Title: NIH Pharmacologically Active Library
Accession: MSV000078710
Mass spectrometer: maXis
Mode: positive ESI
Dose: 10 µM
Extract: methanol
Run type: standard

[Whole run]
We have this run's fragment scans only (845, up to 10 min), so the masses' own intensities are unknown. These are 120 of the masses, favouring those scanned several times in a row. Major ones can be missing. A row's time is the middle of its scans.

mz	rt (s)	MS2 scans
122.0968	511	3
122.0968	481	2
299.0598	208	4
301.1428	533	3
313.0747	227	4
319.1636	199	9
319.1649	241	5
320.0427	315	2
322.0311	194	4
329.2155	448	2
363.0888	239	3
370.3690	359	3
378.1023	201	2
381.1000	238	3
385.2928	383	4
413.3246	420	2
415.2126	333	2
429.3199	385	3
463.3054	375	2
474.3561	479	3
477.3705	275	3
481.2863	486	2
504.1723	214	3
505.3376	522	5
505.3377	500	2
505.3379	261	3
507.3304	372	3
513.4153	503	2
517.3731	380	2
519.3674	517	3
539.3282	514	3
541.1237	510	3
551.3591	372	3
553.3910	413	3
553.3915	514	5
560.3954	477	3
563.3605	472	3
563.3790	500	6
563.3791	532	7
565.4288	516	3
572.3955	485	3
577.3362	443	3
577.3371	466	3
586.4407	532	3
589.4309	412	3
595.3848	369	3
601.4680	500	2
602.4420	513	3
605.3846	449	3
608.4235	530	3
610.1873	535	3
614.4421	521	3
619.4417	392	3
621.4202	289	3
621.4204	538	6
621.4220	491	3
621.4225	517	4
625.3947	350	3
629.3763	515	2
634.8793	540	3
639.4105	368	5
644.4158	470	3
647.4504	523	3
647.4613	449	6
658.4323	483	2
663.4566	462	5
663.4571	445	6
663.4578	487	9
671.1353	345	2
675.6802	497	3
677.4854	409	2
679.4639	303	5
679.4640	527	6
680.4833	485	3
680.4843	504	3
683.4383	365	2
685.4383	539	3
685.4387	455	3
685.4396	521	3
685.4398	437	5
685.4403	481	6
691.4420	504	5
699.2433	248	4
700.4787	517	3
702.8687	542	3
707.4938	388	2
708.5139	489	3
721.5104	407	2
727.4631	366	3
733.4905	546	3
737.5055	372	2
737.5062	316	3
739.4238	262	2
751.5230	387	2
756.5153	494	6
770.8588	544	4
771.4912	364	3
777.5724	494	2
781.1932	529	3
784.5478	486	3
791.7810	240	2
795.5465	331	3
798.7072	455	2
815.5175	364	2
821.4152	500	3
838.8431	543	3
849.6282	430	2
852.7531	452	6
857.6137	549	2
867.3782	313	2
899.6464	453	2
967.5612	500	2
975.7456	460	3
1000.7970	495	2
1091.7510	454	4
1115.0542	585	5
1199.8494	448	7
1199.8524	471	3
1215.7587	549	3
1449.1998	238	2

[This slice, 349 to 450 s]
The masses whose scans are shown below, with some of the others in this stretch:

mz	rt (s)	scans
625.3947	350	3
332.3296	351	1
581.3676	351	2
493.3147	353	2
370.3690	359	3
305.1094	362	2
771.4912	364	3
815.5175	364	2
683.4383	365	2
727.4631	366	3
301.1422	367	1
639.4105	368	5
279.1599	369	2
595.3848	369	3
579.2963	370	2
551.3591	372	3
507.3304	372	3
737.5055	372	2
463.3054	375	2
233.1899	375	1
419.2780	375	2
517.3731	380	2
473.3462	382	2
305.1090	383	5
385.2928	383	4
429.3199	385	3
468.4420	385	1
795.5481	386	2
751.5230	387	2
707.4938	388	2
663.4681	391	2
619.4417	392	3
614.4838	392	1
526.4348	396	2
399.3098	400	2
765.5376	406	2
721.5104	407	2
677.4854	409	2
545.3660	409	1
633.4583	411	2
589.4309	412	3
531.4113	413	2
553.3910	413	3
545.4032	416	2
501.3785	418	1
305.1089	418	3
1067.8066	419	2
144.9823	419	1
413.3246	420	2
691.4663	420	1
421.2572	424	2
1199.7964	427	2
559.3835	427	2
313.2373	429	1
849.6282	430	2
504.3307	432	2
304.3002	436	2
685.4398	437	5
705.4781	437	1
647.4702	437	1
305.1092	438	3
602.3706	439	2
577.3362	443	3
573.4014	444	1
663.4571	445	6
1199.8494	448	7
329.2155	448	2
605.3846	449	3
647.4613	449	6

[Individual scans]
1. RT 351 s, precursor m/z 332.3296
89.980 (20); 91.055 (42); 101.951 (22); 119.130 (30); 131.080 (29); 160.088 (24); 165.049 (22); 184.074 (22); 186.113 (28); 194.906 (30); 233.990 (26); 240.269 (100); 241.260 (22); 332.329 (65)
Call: [M]+ of C23H42N; probably Benzyl-dimethyl-tetradecylammonium, CCCCCCCCCCCCCC[N+](C)(C)Cc1ccccc1 or a near isomer. Much of the strong signal is not assigned to this ion.

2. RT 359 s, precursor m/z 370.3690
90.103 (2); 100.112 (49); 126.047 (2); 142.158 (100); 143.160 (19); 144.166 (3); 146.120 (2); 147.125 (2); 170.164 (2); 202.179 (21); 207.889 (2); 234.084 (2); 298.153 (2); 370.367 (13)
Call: Ion C23H48NO2+, likely [M+H]+ of C23H47NO2; structure open. Estimated probability 0.96.
Fragment ions: 370.367 precursor | 202.179 C11H24NO2+ | 142.158 C9H20N+ | 100.112 C6H14N+
Possible structures for C23H47NO2 [M+H]+ (probability): CCCCCCCCCCCCOC(=O)CCN(CCCC)CCCC (in silico), p=15% | not listed, p=85%

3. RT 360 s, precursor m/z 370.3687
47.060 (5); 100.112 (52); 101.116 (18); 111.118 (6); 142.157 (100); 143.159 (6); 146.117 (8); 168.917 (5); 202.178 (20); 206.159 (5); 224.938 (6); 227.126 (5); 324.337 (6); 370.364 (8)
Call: Best ion formula, uncertain: C23H48NO2+. This scan alone may not settle the call. Estimated probability 0.73.
Fragment ions: 370.364 precursor | 202.178 C11H24NO2+ | 146.117 C7H16NO2+ | 142.157 C9H20N+ | 100.112 C6H14N+

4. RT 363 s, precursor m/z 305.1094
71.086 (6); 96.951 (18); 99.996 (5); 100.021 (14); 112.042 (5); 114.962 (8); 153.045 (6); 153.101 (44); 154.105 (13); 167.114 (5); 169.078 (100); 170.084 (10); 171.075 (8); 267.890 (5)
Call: [M+H]+ of C12H21N2O3PS: diazinon, CCOP(=S)(OCC)Oc1cc(C)nc(C(C)C)n1. Estimated probability 1.00.
Fragment ions: 114.962 H4O3PS+ | 100.021 C4H6NS+ | 71.086 C5H11+
Possible structures for C12H21N2O3PS [M+H]+ (probability): diazinon, CCOP(=S)(OCC)Oc1cc(C)nc(C(C)C)n1, p=100% | not listed, p=0%

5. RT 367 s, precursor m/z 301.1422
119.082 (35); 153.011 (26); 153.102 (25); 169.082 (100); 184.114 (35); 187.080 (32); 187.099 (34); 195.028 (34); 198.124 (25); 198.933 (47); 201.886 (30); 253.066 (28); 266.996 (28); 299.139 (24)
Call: Ion formula C16H22NaO4+; adduct and structure open. Another ion of the same compound would help confirm this. Much of the strong signal is not assigned to this ion.

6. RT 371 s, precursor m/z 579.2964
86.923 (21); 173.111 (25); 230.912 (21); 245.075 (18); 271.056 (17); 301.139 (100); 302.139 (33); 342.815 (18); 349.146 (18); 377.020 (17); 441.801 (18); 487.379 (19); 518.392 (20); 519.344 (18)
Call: Best ion formula, uncertain: C32H44NaO8+. This scan alone may not settle the call. Much of the strong signal is not assigned to this ion.

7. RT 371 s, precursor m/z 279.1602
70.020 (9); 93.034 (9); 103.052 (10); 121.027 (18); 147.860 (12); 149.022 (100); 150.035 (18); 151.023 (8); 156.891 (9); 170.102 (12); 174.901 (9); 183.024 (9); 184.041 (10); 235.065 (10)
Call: Ion formula C16H23O4+; adduct and structure open. Estimated probability 0.98.
Fragment ions: 149.022 C8H5O3+ | 121.027 C7H5O2+ | 103.052 C8H7+ | 93.034 C6H5O+
Possible structures for C16H22O4 [M+H]+ (probability): Dibutyl phthalate, CCCCOC(=O)c1ccccc1C(=O)OCCCC, p=35% | Diisobutyl phthalate, CC(C)COC(=O)c1ccccc1C(=O)OCC(C)C, p=4% | Octyl hydrogen phthalate, CCCCCCCCOC(=O)c1ccccc1C(=O)O, p=3% | not listed, p=58%

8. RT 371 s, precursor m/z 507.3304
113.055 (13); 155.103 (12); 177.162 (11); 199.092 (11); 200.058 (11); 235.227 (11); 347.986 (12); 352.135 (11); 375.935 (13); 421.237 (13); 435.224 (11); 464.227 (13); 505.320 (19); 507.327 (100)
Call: Best ion formula, uncertain: C29H47O7+. This scan alone may not settle the call.

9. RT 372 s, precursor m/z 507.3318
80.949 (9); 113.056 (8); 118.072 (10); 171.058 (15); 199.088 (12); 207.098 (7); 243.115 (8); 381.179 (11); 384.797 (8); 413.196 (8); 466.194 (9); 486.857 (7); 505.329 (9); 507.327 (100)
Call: Best ion formula, uncertain: C29H47O7+. This scan alone may not settle the call.

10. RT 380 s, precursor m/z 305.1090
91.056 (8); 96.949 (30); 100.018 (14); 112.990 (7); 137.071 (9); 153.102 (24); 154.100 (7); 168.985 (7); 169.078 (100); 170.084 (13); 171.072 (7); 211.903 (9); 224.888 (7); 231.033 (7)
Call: Tentatively diazinon, CCOP(=S)(OCC)Oc1cc(C)nc(C(C)C)n1 (C12H21N2O3PS, [M+H]+). Estimated probability 0.69.
Possible structures for C12H21N2O3PS [M+H]+ (probability): diazinon, CCOP(=S)(OCC)Oc1cc(C)nc(C(C)C)n1, p=69% | CCOP(=S)(OCC)Oc1cnc(C(C)(C)C)nc1, p=11% | not listed, p=20%

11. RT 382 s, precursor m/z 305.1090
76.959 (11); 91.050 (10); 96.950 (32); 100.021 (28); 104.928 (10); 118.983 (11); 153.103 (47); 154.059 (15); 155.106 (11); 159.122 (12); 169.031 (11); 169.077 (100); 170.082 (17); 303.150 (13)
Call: Likely diazinon, CCOP(=S)(OCC)Oc1cc(C)nc(C(C)C)n1 (C12H21N2O3PS, [M+H]+). Estimated probability 0.73.
Fragment ions: 100.021 C4H6NS+
Possible structures for C12H21N2O3PS [M+H]+ (probability): diazinon, CCOP(=S)(OCC)Oc1cc(C)nc(C(C)C)n1, p=73% | not listed, p=27%

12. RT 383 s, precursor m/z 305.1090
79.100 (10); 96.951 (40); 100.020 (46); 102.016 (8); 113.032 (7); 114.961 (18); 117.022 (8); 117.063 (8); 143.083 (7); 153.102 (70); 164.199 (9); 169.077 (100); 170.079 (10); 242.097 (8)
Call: [M+H]+ of C12H21N2O3PS: diazinon, CCOP(=S)(OCC)Oc1cc(C)nc(C(C)C)n1. Estimated probability 1.00.
Fragment ions: 114.961 H4O3PS+ | 100.020 C4H6NS+
Possible structures for C12H21N2O3PS [M+H]+ (probability): diazinon, CCOP(=S)(OCC)Oc1cc(C)nc(C(C)C)n1, p=100% | not listed, p=0%

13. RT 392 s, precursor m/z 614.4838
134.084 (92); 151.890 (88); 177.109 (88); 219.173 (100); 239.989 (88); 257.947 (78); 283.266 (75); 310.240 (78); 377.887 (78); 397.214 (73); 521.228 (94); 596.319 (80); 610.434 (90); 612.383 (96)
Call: Best ion formula, uncertain: C31H68NO10+. Much of the strong signal is not assigned to this ion.

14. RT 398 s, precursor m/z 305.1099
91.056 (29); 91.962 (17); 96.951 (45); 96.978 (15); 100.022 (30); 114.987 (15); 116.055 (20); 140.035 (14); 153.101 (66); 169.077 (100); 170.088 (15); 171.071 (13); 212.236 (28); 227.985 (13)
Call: [M+H]+ of C12H21N2O3PS: diazinon, CCOP(=S)(OCC)Oc1cc(C)nc(C(C)C)n1. Estimated probability 1.00.
Fragment ions: 100.022 C4H6NS+
Possible structures for C12H21N2O3PS [M+H]+ (probability): diazinon, CCOP(=S)(OCC)Oc1cc(C)nc(C(C)C)n1, p=100% | not listed, p=0%

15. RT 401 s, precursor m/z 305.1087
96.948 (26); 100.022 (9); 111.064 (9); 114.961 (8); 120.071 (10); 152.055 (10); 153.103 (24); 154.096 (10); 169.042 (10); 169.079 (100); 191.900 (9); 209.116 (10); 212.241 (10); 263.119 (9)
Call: [M+H]+ of C12H21N2O3PS: diazinon, CCOP(=S)(OCC)Oc1cc(C)nc(C(C)C)n1. Estimated probability 1.00.
Fragment ions: 114.961 H4O3PS+ | 100.022 C4H6NS+
Possible structures for C12H21N2O3PS [M+H]+ (probability): diazinon, CCOP(=S)(OCC)Oc1cc(C)nc(C(C)C)n1, p=100% | not listed, p=0%

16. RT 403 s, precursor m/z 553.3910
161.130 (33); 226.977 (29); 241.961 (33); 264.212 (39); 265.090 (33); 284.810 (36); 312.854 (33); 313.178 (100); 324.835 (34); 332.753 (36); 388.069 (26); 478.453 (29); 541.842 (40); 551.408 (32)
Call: Best ion formula, uncertain: C30H58NaO5S+. Another ion of the same compound would help confirm this. Much of the strong signal is not assigned to this ion.

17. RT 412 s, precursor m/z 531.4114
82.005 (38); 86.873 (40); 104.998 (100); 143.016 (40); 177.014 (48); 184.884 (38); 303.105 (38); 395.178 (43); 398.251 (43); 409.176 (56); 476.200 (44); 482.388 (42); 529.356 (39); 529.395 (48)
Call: Best ion formula, uncertain: C30H59O5S+. This scan alone may not settle the call. Much of the strong signal is not assigned to this ion.

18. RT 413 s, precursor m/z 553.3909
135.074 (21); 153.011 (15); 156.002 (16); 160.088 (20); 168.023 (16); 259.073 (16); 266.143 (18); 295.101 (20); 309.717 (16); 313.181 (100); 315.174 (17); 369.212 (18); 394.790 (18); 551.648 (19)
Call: Best ion formula, uncertain: C30H58NaO5S+. Another ion of the same compound would help confirm this. Much of the strong signal is not assigned to this ion.

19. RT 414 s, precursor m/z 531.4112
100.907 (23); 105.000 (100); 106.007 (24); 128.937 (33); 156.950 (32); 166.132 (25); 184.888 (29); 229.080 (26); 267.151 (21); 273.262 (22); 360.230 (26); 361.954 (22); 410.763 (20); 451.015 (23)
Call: Best ion formula, uncertain: C30H59O5S+. This scan alone may not settle the call. Much of the strong signal is not assigned to this ion.

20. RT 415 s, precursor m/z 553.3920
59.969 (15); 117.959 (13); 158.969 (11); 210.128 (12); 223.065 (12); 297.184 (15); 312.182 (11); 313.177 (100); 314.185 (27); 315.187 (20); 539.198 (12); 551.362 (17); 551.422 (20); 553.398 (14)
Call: Best ion formula, uncertain: C30H58NaO5S+. Another ion of the same compound would help confirm this.

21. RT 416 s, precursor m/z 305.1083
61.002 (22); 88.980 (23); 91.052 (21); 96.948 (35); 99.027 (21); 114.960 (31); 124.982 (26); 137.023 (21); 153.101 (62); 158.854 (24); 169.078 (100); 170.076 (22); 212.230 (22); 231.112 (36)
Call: [M+H]+ of C12H21N2O3PS: diazinon, CCOP(=S)(OCC)Oc1cc(C)nc(C(C)C)n1.

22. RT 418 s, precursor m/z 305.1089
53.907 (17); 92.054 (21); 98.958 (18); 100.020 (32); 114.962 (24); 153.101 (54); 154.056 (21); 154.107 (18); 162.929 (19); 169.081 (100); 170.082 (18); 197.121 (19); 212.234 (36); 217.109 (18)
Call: Tentatively diazinon, CCOP(=S)(OCC)Oc1cc(C)nc(C(C)C)n1 (C12H21N2O3PS, [M+H]+).

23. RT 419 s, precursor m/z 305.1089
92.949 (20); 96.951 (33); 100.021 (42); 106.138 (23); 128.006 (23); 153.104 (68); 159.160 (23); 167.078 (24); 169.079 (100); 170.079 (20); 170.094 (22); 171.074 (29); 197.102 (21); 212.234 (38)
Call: Tentatively diazinon, CCOP(=S)(OCC)Oc1cc(C)nc(C(C)C)n1 (C12H21N2O3PS, [M+H]+). Estimated probability 0.58.
Fragment ions: 170.094 C5H17NO3P+ | 100.021 C4H6NS+
Possible structures for C12H21N2O3PS [M+H]+ (probability): diazinon, CCOP(=S)(OCC)Oc1cc(C)nc(C(C)C)n1, p=58% | not listed, p=42%

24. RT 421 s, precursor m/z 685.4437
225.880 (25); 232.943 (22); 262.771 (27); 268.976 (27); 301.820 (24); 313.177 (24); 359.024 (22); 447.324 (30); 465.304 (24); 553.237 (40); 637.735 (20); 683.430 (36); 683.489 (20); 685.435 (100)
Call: Best ion formula, uncertain: C42H63NaO4P+. Another ion of the same compound would help confirm this. Much of the strong signal is not assigned to this ion.

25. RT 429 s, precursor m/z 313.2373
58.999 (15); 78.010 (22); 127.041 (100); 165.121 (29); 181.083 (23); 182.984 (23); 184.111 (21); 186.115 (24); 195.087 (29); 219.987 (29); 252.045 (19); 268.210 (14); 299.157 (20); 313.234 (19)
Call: Best ion formula, uncertain: C18H33O4+. This scan alone may not settle the call. Much of the strong signal is not assigned to this ion.

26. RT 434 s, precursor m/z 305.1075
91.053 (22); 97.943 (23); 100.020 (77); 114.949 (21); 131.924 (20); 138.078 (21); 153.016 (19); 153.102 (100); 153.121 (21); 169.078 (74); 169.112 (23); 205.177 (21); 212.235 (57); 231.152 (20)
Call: Ion formula C12H22N2O3PS+; adduct and structure open.

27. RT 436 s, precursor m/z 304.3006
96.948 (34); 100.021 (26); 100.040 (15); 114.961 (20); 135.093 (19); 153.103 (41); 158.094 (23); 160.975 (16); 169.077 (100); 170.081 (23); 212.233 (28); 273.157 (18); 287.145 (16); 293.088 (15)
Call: Ion formula C21H38N+; adduct and structure open. This scan alone may not settle the call. Much of the strong signal is not assigned to this ion.

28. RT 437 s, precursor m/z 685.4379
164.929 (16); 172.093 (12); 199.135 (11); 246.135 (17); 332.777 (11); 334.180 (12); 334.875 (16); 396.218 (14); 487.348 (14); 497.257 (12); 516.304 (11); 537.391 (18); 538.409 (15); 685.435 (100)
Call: Ion formula C42H63NaO4P+; adduct and structure open. Another ion of the same compound would help confirm this.

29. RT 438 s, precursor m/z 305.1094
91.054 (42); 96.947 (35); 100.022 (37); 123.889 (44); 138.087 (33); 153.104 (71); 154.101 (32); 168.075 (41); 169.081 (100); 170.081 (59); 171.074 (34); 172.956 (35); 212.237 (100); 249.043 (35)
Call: Tentatively diazinon, CCOP(=S)(OCC)Oc1cc(C)nc(C(C)C)n1 (C12H21N2O3PS, [M+H]+). Much of the strong signal is not assigned to this ion.

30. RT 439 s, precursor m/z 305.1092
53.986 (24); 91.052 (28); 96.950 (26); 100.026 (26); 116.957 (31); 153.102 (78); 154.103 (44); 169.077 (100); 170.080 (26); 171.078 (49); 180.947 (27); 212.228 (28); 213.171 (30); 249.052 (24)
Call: [M+H]+ of C12H21N2O3PS: diazinon, CCOP(=S)(OCC)Oc1cc(C)nc(C(C)C)n1.

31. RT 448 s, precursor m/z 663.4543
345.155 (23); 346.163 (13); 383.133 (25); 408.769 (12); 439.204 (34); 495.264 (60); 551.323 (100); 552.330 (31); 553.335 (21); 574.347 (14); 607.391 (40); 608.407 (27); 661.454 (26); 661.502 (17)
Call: Ion formula C42H64O4P+; adduct and structure open. Estimated probability 0.99.
Fragment ions: 607.391 C38H56O4P+ | 551.323 C34H48O4P+ | 495.264 C30H40O4P+ | 439.204 C26H32O4P+
Possible structures for C42H63O4P [M+H]+ (probability): Tris(2,4-di-tert-butylphenyl)phosphate, CC(C)(C)c1ccc(OP(=O)(Oc2ccc(C(C)(C)C)cc2C(C)(C)C)Oc2ccc(C(C)(C)C)cc2C(C)(C)C)c(C(C)(C)C)c1, p=43% | tris(2,6-ditert-butylphenyl) phosphate, CC(C)(C)c1cccc(C(C)(C)C)c1OP(=O)(Oc1c(C(C)(C)C)cccc1C(C)(C)C)Oc1c(C(C)(C)C)cccc1C(C)(C)C, p=7% | tris(2,5-ditert-butylphenyl) phosphate, CC(C)(C)c1ccc(C(C)(C)C)c(OP(=O)(Oc2cc(C(C)(C)C)ccc2C(C)(C)C)Oc2cc(C(C)(C)C)ccc2C(C)(C)C)c1, p=5% | not listed, p=45%

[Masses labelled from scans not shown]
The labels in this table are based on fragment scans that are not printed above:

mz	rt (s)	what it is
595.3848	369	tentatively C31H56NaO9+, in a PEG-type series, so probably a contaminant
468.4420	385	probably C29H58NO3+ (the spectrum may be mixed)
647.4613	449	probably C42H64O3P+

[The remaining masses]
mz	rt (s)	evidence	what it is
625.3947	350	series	likely a PEG-type polymer or detergent, one of a series 44.026 Da apart in neutral mass
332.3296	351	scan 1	likely Benzyl-dimethyl-tetradecylammonium or an isomer, C23H42N [M]+ (the spectrum may be mixed), usually a lab contaminant
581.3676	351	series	likely a PEG-type polymer or detergent, one of a series 44.026 Da apart in neutral mass
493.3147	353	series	likely a PEG-type polymer or detergent, one of a series 44.026 Da apart in neutral mass
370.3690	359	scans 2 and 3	probably C23H47NO2 [M+H]+
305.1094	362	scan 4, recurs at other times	diazinon, C12H21N2O3PS [M+H]+ (perhaps background, or a peak's tail)
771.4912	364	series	likely a PEG-type polymer or detergent, one of a series 44.026 Da apart in neutral mass
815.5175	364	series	likely a PEG-type polymer or detergent, one of a series 44.026 Da apart in neutral mass
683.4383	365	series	likely a PEG-type polymer or detergent, one of a series 44.026 Da apart in neutral mass
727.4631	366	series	likely a PEG-type polymer or detergent, one of a series 44.026 Da apart in neutral mass
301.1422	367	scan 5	probably C16H22NaO4+ (the spectrum may be mixed)
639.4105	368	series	likely a PEG-type polymer or detergent, one of a series 44.026 Da apart in neutral mass
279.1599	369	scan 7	C16H23O4+
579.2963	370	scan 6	tentatively C32H44NaO8+ (the spectrum may be mixed)
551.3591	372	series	likely a PEG-type polymer or detergent, one of a series 44.026 Da apart in neutral mass
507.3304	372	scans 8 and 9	tentatively C29H47O7+, in a PEG-type series, so probably a contaminant
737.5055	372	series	likely a PEG-type polymer or detergent, one of a series 44.026 Da apart in neutral mass
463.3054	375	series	likely a PEG-type polymer or detergent, one of a series 44.026 Da apart in neutral mass
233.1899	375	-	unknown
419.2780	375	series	likely a PEG-type polymer or detergent, one of a series 44.026 Da apart in neutral mass
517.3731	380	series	likely a PEG-type polymer or detergent, one of a series 44.026 Da apart in neutral mass
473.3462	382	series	likely a PEG-type polymer or detergent, one of a series 44.026 Da apart in neutral mass
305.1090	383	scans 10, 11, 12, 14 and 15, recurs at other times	likely diazinon, C12H21N2O3PS [M+H]+ (perhaps background, or a peak's tail)
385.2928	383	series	likely a PEG-type polymer or detergent, one of a series 44.026 Da apart in neutral mass
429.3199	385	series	likely a PEG-type polymer or detergent, one of a series 44.026 Da apart in neutral mass
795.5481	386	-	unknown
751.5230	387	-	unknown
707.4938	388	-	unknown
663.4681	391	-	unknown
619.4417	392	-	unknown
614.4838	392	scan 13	tentatively C31H68NO10+ (the spectrum may be mixed)
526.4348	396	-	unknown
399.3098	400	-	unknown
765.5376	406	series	likely a PEG-type polymer or detergent, one of a series 44.026 Da apart in neutral mass
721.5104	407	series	likely a PEG-type polymer or detergent, one of a series 44.026 Da apart in neutral mass
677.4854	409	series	likely a PEG-type polymer or detergent, one of a series 44.026 Da apart in neutral mass
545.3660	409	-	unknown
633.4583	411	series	likely a PEG-type polymer or detergent, one of a series 44.026 Da apart in neutral mass
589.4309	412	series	likely a PEG-type polymer or detergent, one of a series 44.026 Da apart in neutral mass
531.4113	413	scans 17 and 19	tentatively C30H59O5S+ (the spectrum may be mixed)
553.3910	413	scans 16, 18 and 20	tentatively C30H58NaO5S+ (the spectrum may be mixed)
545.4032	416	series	likely a PEG-type polymer or detergent, one of a series 44.026 Da apart in neutral mass
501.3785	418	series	likely a PEG-type polymer or detergent, one of a series 44.026 Da apart in neutral mass
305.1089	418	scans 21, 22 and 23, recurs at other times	likely diazinon, C12H21N2O3PS [M+H]+ (perhaps background, or a peak's tail)
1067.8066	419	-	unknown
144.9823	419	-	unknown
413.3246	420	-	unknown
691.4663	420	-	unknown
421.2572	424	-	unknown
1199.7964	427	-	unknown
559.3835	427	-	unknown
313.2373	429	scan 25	tentatively C18H33O4+ (the spectrum may be mixed)
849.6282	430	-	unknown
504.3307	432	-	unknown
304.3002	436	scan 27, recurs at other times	probably C21H38N+ (the spectrum may be mixed) (perhaps background, or a peak's tail)
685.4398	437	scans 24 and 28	tentatively C42H63NaO4P+ (the spectrum may be mixed)
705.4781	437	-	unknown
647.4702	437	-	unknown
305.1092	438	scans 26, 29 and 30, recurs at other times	likely diazinon, C12H21N2O3PS [M+H]+ (perhaps background, or a peak's tail)
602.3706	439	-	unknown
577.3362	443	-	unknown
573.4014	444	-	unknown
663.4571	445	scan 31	C42H64O4P+
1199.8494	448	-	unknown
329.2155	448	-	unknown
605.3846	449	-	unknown